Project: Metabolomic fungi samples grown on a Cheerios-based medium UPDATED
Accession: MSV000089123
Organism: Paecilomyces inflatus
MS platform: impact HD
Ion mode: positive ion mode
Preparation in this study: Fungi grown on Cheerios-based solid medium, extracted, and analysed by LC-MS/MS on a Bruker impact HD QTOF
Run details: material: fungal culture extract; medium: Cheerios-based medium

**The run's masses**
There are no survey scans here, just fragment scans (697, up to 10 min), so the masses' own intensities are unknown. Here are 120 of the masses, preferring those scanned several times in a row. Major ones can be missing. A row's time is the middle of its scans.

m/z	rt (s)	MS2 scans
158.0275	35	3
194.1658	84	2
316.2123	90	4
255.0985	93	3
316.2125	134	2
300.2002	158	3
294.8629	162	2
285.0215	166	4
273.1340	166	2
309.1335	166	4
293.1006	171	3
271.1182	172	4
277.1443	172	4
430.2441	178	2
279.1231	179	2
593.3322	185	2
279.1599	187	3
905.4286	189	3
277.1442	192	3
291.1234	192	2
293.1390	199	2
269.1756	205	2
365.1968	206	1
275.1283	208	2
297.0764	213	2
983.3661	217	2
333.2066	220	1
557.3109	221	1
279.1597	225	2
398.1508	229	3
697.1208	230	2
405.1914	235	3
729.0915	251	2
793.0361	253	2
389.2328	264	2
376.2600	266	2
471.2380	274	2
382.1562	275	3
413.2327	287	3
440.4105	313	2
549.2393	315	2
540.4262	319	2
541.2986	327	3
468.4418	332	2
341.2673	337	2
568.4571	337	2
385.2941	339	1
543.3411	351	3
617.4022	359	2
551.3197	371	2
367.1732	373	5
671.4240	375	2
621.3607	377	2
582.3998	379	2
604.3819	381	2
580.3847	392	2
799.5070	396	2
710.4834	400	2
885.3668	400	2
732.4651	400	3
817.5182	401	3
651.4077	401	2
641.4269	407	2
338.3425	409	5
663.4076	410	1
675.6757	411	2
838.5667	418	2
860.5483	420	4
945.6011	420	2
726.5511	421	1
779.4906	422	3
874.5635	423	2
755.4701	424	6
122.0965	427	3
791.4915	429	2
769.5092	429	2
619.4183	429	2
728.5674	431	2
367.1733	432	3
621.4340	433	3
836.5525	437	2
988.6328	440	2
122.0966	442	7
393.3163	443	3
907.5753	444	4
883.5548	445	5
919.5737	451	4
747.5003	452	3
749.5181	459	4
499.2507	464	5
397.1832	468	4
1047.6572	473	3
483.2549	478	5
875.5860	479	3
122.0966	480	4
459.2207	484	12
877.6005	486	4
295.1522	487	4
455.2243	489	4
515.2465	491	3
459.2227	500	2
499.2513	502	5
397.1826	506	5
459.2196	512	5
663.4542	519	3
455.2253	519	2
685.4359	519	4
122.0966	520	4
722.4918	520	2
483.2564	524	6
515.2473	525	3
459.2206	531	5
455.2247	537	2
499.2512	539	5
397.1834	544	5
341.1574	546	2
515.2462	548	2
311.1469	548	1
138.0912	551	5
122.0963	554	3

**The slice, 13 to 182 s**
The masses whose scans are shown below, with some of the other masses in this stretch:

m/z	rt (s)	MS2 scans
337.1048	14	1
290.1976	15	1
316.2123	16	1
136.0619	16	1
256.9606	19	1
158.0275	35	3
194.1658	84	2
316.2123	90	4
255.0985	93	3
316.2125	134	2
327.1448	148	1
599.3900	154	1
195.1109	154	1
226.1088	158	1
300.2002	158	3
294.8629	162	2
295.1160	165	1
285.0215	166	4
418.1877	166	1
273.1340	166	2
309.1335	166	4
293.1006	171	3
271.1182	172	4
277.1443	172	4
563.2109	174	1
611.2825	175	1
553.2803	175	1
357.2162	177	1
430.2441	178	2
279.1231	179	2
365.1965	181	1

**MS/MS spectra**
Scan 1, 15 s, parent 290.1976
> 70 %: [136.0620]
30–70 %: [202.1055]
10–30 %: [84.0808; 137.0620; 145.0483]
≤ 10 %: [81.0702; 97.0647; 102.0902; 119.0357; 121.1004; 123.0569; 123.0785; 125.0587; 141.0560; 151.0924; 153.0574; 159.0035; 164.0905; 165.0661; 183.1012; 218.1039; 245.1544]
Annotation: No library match. No confident formula. Low-mass fragments fit 136.0620 C5H6N5+, 119.0357 C5H3N4+, 84.0808 C5H10N+, 81.0702 C6H9+. Commonly read as 136.0620 (protonated adenine), though other structures fit.

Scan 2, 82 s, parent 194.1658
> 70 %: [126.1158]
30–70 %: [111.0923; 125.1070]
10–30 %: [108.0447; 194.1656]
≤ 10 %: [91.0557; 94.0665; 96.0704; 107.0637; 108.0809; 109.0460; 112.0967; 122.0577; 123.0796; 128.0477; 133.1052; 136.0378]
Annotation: The ion is C11H20N3+.
Peak formulas, by exact mass:
- 108.0809 C7H10N+ (loss of C4H10N2)
- 111.0923 C6H11N2+ (loss of C5H9N)
- 125.1070 C7H13N2+ (loss of C4H7N)
- 194.1656 C11H20N3+ precursor

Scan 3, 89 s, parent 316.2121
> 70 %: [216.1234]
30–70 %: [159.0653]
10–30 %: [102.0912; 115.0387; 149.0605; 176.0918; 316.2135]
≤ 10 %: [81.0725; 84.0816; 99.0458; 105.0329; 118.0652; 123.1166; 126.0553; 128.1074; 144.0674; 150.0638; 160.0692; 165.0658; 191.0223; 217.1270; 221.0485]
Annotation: Likely formula C16H29NO5 ([M+H]+, ion C16H30NO5+).
Ranked candidates for C16H29NO5 [M+H]+:
- COC(=O)CCC(=O)OCCN1C(C)(C)CC(O)CC1(C)C 62%
- C=C(CC(=O)OC)OOCCN1C(C)(C)CC(O)CC1(C)C 6%
- COC(=O)CCC(=O)OCCN1C(C)(C)CCC(O)C1(C)C 3%
- something else 29%
Peak formulas, by exact mass:
- 84.0816 C5H10N+
- 102.0912 C5H12NO+
- 105.0329 C7H5O+
- 115.0387 C5H7O3+
- 126.0553 C6H8NO2+
- 149.0605 C9H9O2+
- 159.0653 C7H11O4+
- 176.0918 C7H14NO4+
- 216.1234 C10H18NO4+
- 316.2135 C16H30NO5+ precursor

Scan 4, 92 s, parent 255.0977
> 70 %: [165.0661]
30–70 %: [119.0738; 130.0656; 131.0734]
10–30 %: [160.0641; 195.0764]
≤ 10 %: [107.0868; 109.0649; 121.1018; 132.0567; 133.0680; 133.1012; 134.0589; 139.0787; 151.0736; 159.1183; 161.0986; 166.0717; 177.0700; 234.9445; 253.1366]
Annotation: The ion is C11H15N2O5+. Likely class: Benzene and substituted derivatives.
Peak formulas, by exact mass:
- 107.0868 C8H11+
- 109.0649 C7H9O+
- 119.0738 C8H9N+•
- 121.1018 C9H13+
- 130.0656 C9H8N+
- 131.0734 C9H9N+•
- 133.1012 C10H13+
- 160.0641 C9H8N2O+•
- 165.0661 C8H9N2O2+ (loss of C3H6O3)
- 195.0764 C9H11N2O3+ (loss of C2H4O2)

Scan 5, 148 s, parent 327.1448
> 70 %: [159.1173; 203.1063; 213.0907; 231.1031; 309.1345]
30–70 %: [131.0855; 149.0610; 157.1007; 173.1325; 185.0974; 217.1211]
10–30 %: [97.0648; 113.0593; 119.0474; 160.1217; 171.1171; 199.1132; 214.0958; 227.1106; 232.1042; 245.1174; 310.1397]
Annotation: Likely formula C16H22O7 ([M+H]+, ion C16H23O7+).
Peak formulas, by exact mass:
- 97.0648 C6H9O+
- 113.0593 C6H9O2+
- 131.0855 C10H11+
- 149.0610 C9H9O2+
- 157.1007 C12H13+
- 159.1173 C12H15+
- 171.1171 C13H15+
- 173.1325 C13H17+
- 185.0974 C13H13O+
- 199.1132 C14H15O+
- 203.1063 C13H15O2+
- 213.0907 C14H13O2+
- 245.1174 C15H17O3+
- 309.1345 C16H21O6+ (loss of H2O)

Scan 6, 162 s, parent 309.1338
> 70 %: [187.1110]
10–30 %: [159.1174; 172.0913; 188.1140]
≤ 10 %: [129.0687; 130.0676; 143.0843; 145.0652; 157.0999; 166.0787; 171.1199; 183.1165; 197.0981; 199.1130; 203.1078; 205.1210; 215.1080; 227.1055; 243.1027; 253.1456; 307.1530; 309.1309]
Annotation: Ion formula probably C16H21O6+.

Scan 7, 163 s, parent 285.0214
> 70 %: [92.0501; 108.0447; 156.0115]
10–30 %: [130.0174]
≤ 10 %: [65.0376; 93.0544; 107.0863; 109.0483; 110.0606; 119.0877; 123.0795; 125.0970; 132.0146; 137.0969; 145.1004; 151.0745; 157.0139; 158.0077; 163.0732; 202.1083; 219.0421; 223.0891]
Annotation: Neutral formula C10H9ClN4O2S ([M+H]+); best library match Sulfachloropyridazine, SMILES Nc1ccc(S(=O)(=O)Nc2ccc(Cl)nn2)cc1. Compound class: Benzenoids / Benzene and substituted derivatives.
Peak formulas, by exact mass:
- 92.0501 C6H6N+ (piece *c1ccc(N)cc1)
- 108.0447 C6H6NO+
- 110.0606 C6H8NO+
- 130.0174 C4H5ClN3+ (piece *Nc1ccc(Cl)nn1)
- 156.0115 C6H6NO2S+ (piece *S(=O)(=O)c1ccc(N)cc1)

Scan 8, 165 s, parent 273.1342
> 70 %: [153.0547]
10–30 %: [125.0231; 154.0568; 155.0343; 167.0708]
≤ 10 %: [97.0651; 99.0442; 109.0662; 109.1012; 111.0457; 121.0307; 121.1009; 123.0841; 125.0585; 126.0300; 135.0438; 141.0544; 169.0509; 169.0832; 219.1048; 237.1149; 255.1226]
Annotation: Likely formula C13H20O6 ([M+H]+, ion C13H21O6+).
Peak formulas, by exact mass:
- 97.0651 C6H9O+
- 125.0231 C6H5O3+
- 135.0438 C8H7O2+
- 141.0544 C7H9O3+
- 153.0547 C8H9O3+
- 155.0343 C7H7O4+
- 167.0708 C9H11O3+
- 169.0509 C8H9O4+

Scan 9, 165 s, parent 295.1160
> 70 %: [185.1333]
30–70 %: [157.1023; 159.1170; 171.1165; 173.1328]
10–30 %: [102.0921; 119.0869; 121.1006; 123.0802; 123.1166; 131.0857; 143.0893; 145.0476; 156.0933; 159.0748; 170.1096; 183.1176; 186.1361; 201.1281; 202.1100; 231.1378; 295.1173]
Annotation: Appears at about the same time as scan 8, and together they fit one molecule, C13H20O6, as [M+H]+ there and [M+Na]+ here. So this ion is probably C13H20NaO6+.

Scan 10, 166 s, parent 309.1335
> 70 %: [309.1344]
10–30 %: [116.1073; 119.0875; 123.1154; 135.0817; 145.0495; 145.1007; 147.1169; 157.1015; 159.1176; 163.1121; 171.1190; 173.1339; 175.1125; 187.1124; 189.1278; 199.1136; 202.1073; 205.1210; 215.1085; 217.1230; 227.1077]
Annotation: Ion formula probably C16H21O6+.
Peak formulas, by exact mass:
- 135.0817 C9H11O+
- 145.0495 C6H9O4+
- 145.1007 C11H13+
- 147.1169 C11H15+
- 157.1015 C12H13+
- 159.1176 C12H15+
- 163.1121 C11H15O+
- 175.1125 C12H15O+
- 187.1124 C13H15O+
- 189.1278 C13H17O+
- 217.1230 C14H17O2+ (loss of C2H4O4)
- 227.1077 C15H15O2+
- 309.1344 C16H21O6+ precursor

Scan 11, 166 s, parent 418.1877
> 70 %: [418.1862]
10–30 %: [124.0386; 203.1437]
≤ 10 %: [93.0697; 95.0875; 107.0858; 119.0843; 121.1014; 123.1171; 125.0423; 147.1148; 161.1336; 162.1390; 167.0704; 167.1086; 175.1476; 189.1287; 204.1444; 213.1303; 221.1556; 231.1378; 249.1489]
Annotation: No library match. No confident formula. Low-mass fragments fit 123.1171 C9H15+, 121.1014 C9H13+, 107.0858 C8H11+, 93.0697 C7H9+.

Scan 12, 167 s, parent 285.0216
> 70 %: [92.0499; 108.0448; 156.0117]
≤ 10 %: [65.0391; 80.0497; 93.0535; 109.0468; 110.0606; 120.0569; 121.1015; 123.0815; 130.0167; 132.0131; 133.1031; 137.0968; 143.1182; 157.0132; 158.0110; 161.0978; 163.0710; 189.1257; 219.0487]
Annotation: Level 2: Sulfachloropyridazine | C10H9ClN4O2S | [M+H]+ | Nc1ccc(S(=O)(=O)Nc2ccc(Cl)nn2)cc1. Class: Benzenoids / Benzene and substituted derivatives.
Peak formulas, by exact mass:
- 65.0391 C5H5+
- 80.0497 C5H6N+
- 92.0499 C6H6N+ (piece *c1ccc(N)cc1)
- 108.0448 C6H6NO+
- 110.0606 C6H8NO+
- 130.0167 C4H5ClN3+ (piece *Nc1ccc(Cl)nn1)
- 156.0117 C6H6NO2S+ (piece *S(=O)(=O)c1ccc(N)cc1)

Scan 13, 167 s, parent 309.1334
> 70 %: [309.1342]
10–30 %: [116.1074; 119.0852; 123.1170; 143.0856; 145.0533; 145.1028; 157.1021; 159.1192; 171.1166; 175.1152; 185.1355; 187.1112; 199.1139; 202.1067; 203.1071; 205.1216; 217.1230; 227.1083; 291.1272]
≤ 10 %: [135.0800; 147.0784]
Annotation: The ion is C16H21O6+.

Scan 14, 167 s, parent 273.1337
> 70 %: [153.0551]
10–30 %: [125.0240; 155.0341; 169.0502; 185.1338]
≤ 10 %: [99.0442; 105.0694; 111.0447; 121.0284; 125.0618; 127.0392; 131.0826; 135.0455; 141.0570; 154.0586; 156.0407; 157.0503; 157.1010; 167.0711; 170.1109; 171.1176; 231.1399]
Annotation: Likely formula C13H20O6 ([M+H]+, ion C13H21O6+).
Peak formulas, by exact mass:
- 111.0447 C6H7O2+
- 125.0240 C6H5O3+
- 127.0392 C6H7O3+
- 153.0551 C8H9O3+
- 155.0341 C7H7O4+
- 167.0711 C9H11O3+
- 169.0502 C8H9O4+

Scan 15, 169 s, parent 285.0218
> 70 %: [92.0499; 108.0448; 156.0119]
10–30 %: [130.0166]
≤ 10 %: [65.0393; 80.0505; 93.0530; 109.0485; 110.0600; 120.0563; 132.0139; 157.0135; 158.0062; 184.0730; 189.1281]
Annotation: Sulfachloropyridazine, C10H9ClN4O2S, [M+H]+, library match (level 2). SMILES Nc1ccc(S(=O)(=O)Nc2ccc(Cl)nn2)cc1. Belongs to Benzenoids / Benzene and substituted derivatives.
Peak formulas, by exact mass:
- 65.0393 C5H5+
- 80.0505 C5H6N+
- 92.0499 C6H6N+ (piece *c1ccc(N)cc1)
- 108.0448 C6H6NO+
- 110.0600 C6H8NO+
- 120.0563 C6H6N3+
- 130.0166 C4H5ClN3+ (piece *Nc1ccc(Cl)nn1)
- 156.0119 C6H6NO2S+ (piece *S(=O)(=O)c1ccc(N)cc1)

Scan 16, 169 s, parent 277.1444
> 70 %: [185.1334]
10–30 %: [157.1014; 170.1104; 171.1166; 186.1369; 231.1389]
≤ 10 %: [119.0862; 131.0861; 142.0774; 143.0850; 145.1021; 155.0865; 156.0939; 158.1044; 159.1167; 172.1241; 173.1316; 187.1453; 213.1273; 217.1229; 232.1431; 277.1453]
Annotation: Likely formula C16H20O4 ([M+H]+, ion C16H21O4+).
Peak formulas, by exact mass:
- 143.0850 C11H11+
- 145.1021 C11H13+
- 157.1014 C12H13+
- 171.1166 C13H15+
- 185.1334 C14H17+ (loss of C2H4O4)
- 213.1273 C15H17O+ (loss of CH2O2 + H2O)
- 231.1389 C15H19O2+ (loss of CH2O2)
- 277.1453 C16H21O4+ precursor

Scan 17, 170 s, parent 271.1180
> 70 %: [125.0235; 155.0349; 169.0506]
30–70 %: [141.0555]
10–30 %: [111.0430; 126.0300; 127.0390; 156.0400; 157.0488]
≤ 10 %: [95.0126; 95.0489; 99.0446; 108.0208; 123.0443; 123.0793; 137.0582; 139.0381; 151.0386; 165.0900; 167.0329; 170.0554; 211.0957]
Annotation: Likely formula C13H18O6 ([M+H]+, ion C13H19O6+).
Peak formulas, by exact mass:
- 95.0126 C5H3O2+
- 95.0489 C6H7O+
- 99.0446 C5H7O2+
- 125.0235 C6H5O3+
- 127.0390 C6H7O3+
- 141.0555 C7H9O3+
- 151.0386 C8H7O3+
- 155.0349 C7H7O4+
- 169.0506 C8H9O4+

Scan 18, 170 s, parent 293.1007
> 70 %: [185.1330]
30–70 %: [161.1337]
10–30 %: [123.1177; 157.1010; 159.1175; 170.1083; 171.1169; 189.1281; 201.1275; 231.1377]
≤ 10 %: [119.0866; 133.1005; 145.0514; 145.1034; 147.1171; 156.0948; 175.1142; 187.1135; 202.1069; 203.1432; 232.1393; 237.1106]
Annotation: Comes out with scan 17, and together they fit one molecule, C13H18O6, as [M+H]+ there and [M+Na]+ here. The ion is then C13H18NaO6+.

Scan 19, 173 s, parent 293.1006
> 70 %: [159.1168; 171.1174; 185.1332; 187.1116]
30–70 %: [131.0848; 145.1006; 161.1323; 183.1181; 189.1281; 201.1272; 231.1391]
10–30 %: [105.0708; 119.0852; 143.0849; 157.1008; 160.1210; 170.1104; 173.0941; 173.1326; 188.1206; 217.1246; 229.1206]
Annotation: Appears at about the same time as scan 17, and together they fit one molecule, C13H18O6, as [M+H]+ there and [M+Na]+ here. From this scan alone: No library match. Tentative formulas, best first: C19H17OS+ 0.13. Low-mass fragments fit 159.1168 C12H15+, 119.0852 C9H11+.

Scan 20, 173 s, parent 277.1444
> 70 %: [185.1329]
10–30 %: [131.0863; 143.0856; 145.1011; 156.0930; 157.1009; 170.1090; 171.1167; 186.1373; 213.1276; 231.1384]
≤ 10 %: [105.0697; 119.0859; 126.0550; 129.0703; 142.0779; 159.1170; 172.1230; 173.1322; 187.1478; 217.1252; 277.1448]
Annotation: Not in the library, but it fragments like 8,8-dimethyl-1-methylidene-2-oxo-4a,6a,7,9-tetrahydro-4H-pentaleno[1,6a-c]pyran-5-carboxylic acid (C=C1C(=O)OCC2C(C(=O)O)=CC3CC(C)(C)CC132) offset by +14.0157 = +CH2. Likely C16H20O4, observed as [M+H]+. The link is tentative.
Peak formulas, by exact mass:
- 105.0697 C8H9+
- 119.0859 C9H11+
- 129.0703 C10H9+
- 131.0863 C10H11+
- 143.0856 C11H11+
- 145.1011 C11H13+
- 156.0930 C12H12+•
- 157.1009 C12H13+
- 159.1170 C12H15+
- 170.1090 C13H14+•
- 171.1167 C13H15+
- 173.1322 C13H17+
- 185.1329 C14H17+ (loss of C2H4O4)
- 187.1478 C14H19+ (loss of C2H2O4)
- 213.1276 C15H17O+ (loss of CH2O2 + H2O)
- 231.1384 C15H19O2+ (loss of CH2O2)
- 277.1448 C16H21O4+ precursor

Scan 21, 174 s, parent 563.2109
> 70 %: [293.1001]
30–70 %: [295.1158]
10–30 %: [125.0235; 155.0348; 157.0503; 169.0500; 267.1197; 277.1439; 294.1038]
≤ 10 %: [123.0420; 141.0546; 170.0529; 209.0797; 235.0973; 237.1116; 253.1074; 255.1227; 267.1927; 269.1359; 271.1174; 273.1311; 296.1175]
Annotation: Comes out with scan 17, and the two masses fit one molecule, C13H18O6, as [M+H]+ there and [2M+Na]+ here. That would make the ion C26H36NaO12+.
Peak formulas, by exact mass:
- 125.0235 C6H5O3+
- 155.0348 C7H7O4+
- 157.0503 C7H9O4+
- 169.0500 C8H9O4+
- 209.0797 C9H14NaO4+
- 271.1174 C13H19O6+
- 273.1311 C11H22NaO6+
- 277.1439 C16H21O4+
- 293.1001 C13H18NaO6+
- 295.1158 C13H20NaO6+

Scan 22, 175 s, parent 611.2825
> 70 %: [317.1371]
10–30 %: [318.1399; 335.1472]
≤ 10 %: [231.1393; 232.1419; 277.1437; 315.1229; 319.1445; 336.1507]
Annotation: Ion formula probably C32H44NaO10+.
Peak formulas, by exact mass:
- 317.1371 C16H22NaO5+
- 335.1472 C16H24NaO6+

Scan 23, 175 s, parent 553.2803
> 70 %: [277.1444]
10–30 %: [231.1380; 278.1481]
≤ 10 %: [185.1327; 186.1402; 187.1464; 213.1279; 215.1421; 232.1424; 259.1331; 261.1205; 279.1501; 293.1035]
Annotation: Elutes with scan 16, and together they fit one molecule, C16H20O4, as [M+H]+ there and [2M+H]+ here. The ion is then C32H41O8+.
Peak formulas, by exact mass:
- 185.1327 C14H17+
- 213.1279 C15H17O+
- 231.1380 C15H19O2+
- 277.1444 C16H21O4+

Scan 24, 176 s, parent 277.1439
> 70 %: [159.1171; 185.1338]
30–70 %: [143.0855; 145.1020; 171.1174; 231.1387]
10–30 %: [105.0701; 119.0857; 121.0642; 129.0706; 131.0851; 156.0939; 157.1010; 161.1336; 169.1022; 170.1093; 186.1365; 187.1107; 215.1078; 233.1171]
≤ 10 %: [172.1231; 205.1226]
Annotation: The ion is C16H21O4+.
Peak formulas, by exact mass:
- 105.0701 C8H9+
- 119.0857 C9H11+
- 121.0642 C8H9O+
- 129.0706 C10H9+
- 131.0851 C10H11+
- 143.0855 C11H11+
- 145.1020 C11H13+
- 156.0939 C12H12+•
- 157.1010 C12H13+
- 159.1171 C12H15+
- 161.1336 C12H17+
- 169.1022 C13H13+
- 170.1093 C13H14+•
- 171.1174 C13H15+
- 185.1338 C14H17+ (loss of C2H4O4)
- 205.1226 C13H17O2+ (loss of C3H4O2)
- 215.1078 C14H15O2+ (loss of C2H6O2)
- 231.1387 C15H19O2+ (loss of CH2O2)
- 233.1171 C14H17O3+ (loss of C2H4O)

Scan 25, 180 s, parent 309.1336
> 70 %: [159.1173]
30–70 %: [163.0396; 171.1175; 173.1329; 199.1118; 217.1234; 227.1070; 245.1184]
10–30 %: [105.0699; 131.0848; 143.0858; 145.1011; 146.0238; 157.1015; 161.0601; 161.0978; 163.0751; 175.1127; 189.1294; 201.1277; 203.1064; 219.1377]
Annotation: Ion formula probably C16H21O6+.
Ranked candidates for C16H20O6 [M+H]+:
- botryosphaerin H, CC12CCCC3(C)C4=CC(=O)OCC4(O)C(O)C(OC1=O)C23 11%
- something else 89%
Peak formulas, by exact mass:
- 105.0699 C8H9+
- 143.0858 C11H11+
- 145.1011 C11H13+
- 157.1015 C12H13+
- 159.1173 C12H15+
- 161.0601 C10H9O2+
- 163.0396 C9H7O3+
- 163.0751 C10H11O2+
- 171.1175 C13H15+
- 173.1329 C13H17+
- 175.1127 C12H15O+
- 199.1118 C14H15O+
- 201.1277 C14H17O+
- 203.1064 C13H15O2+
- 217.1234 C14H17O2+ (loss of C2H4O4)
- 219.1377 C14H19O2+ (loss of C2H2O4)
- 227.1070 C15H15O2+
- 245.1184 C15H17O3+ (loss of CH2O2 + H2O)

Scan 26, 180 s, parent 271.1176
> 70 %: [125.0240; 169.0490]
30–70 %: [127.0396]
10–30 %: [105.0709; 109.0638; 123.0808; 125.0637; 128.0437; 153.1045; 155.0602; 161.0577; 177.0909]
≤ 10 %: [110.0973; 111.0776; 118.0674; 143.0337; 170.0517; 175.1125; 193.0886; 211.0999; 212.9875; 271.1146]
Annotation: Ion formula probably C13H19O6+.
Peak formulas, by exact mass:
- 105.0709 C8H9+
- 123.0808 C8H11O+
- 125.0240 C6H5O3+
- 127.0396 C6H7O3+
- 143.0337 C6H7O4+
- 169.0490 C8H9O4+
- 175.1125 C12H15O+ (loss of CH4O5)
- 177.0909 C11H13O2+ (loss of C2H6O4)

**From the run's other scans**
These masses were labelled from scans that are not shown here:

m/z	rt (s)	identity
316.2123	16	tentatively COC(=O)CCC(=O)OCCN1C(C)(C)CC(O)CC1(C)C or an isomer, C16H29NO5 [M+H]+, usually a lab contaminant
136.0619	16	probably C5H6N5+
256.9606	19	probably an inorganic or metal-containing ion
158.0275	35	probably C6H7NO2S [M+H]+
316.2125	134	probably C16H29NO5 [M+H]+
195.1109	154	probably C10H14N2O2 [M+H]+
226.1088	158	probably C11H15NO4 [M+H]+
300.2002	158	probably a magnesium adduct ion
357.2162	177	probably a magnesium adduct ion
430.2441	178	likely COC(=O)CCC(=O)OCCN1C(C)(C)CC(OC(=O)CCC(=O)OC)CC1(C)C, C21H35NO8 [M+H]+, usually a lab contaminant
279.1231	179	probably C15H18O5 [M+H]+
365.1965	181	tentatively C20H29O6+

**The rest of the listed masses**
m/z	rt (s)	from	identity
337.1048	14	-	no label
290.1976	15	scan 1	no label
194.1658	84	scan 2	C11H20N3+
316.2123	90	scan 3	probably C16H29NO5 [M+H]+
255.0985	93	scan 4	C11H15N2O5+
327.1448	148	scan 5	probably C16H22O7 [M+H]+
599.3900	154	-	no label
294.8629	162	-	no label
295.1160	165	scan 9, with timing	probably [M+Na]+ of the molecule that gives 273.1340 (C13H20O6)
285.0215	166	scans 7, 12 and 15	putatively Sulfachloropyridazine, C10H9ClN4O2S [M+H]+, often an added standard
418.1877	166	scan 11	no label
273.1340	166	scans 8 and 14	probably C13H20O6 [M+H]+
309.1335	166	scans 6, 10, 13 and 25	tentatively C16H21O6+
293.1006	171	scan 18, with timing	probably [M+Na]+ of the molecule that gives 271.1182 (C13H18O6)
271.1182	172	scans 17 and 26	probably C13H18O6 [M+H]+
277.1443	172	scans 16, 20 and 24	probably C16H20O4 [M+H]+
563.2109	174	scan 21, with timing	probably [2M+Na]+ of the molecule that gives 271.1182 (C13H18O6)
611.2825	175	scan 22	tentatively C32H44NaO10+
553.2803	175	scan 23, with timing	probably [2M+H]+ of the molecule that gives 277.1443 (C16H20O4)

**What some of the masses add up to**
- At 166 s, 2 masses probably come from one molecule, C13H20O6: 273.1340 [M+H]+ and 295.1160 [M+Na]+.
- At 172 s, 3 masses probably come from one molecule, C13H18O6: 271.1182 [M+H]+, 293.1006 [M+Na]+ and 563.2109 [2M+Na]+.
- At 172 s, 2 masses probably come from one molecule, C16H20O4: 277.1443 [M+H]+ and 553.2803 [2M+H]+.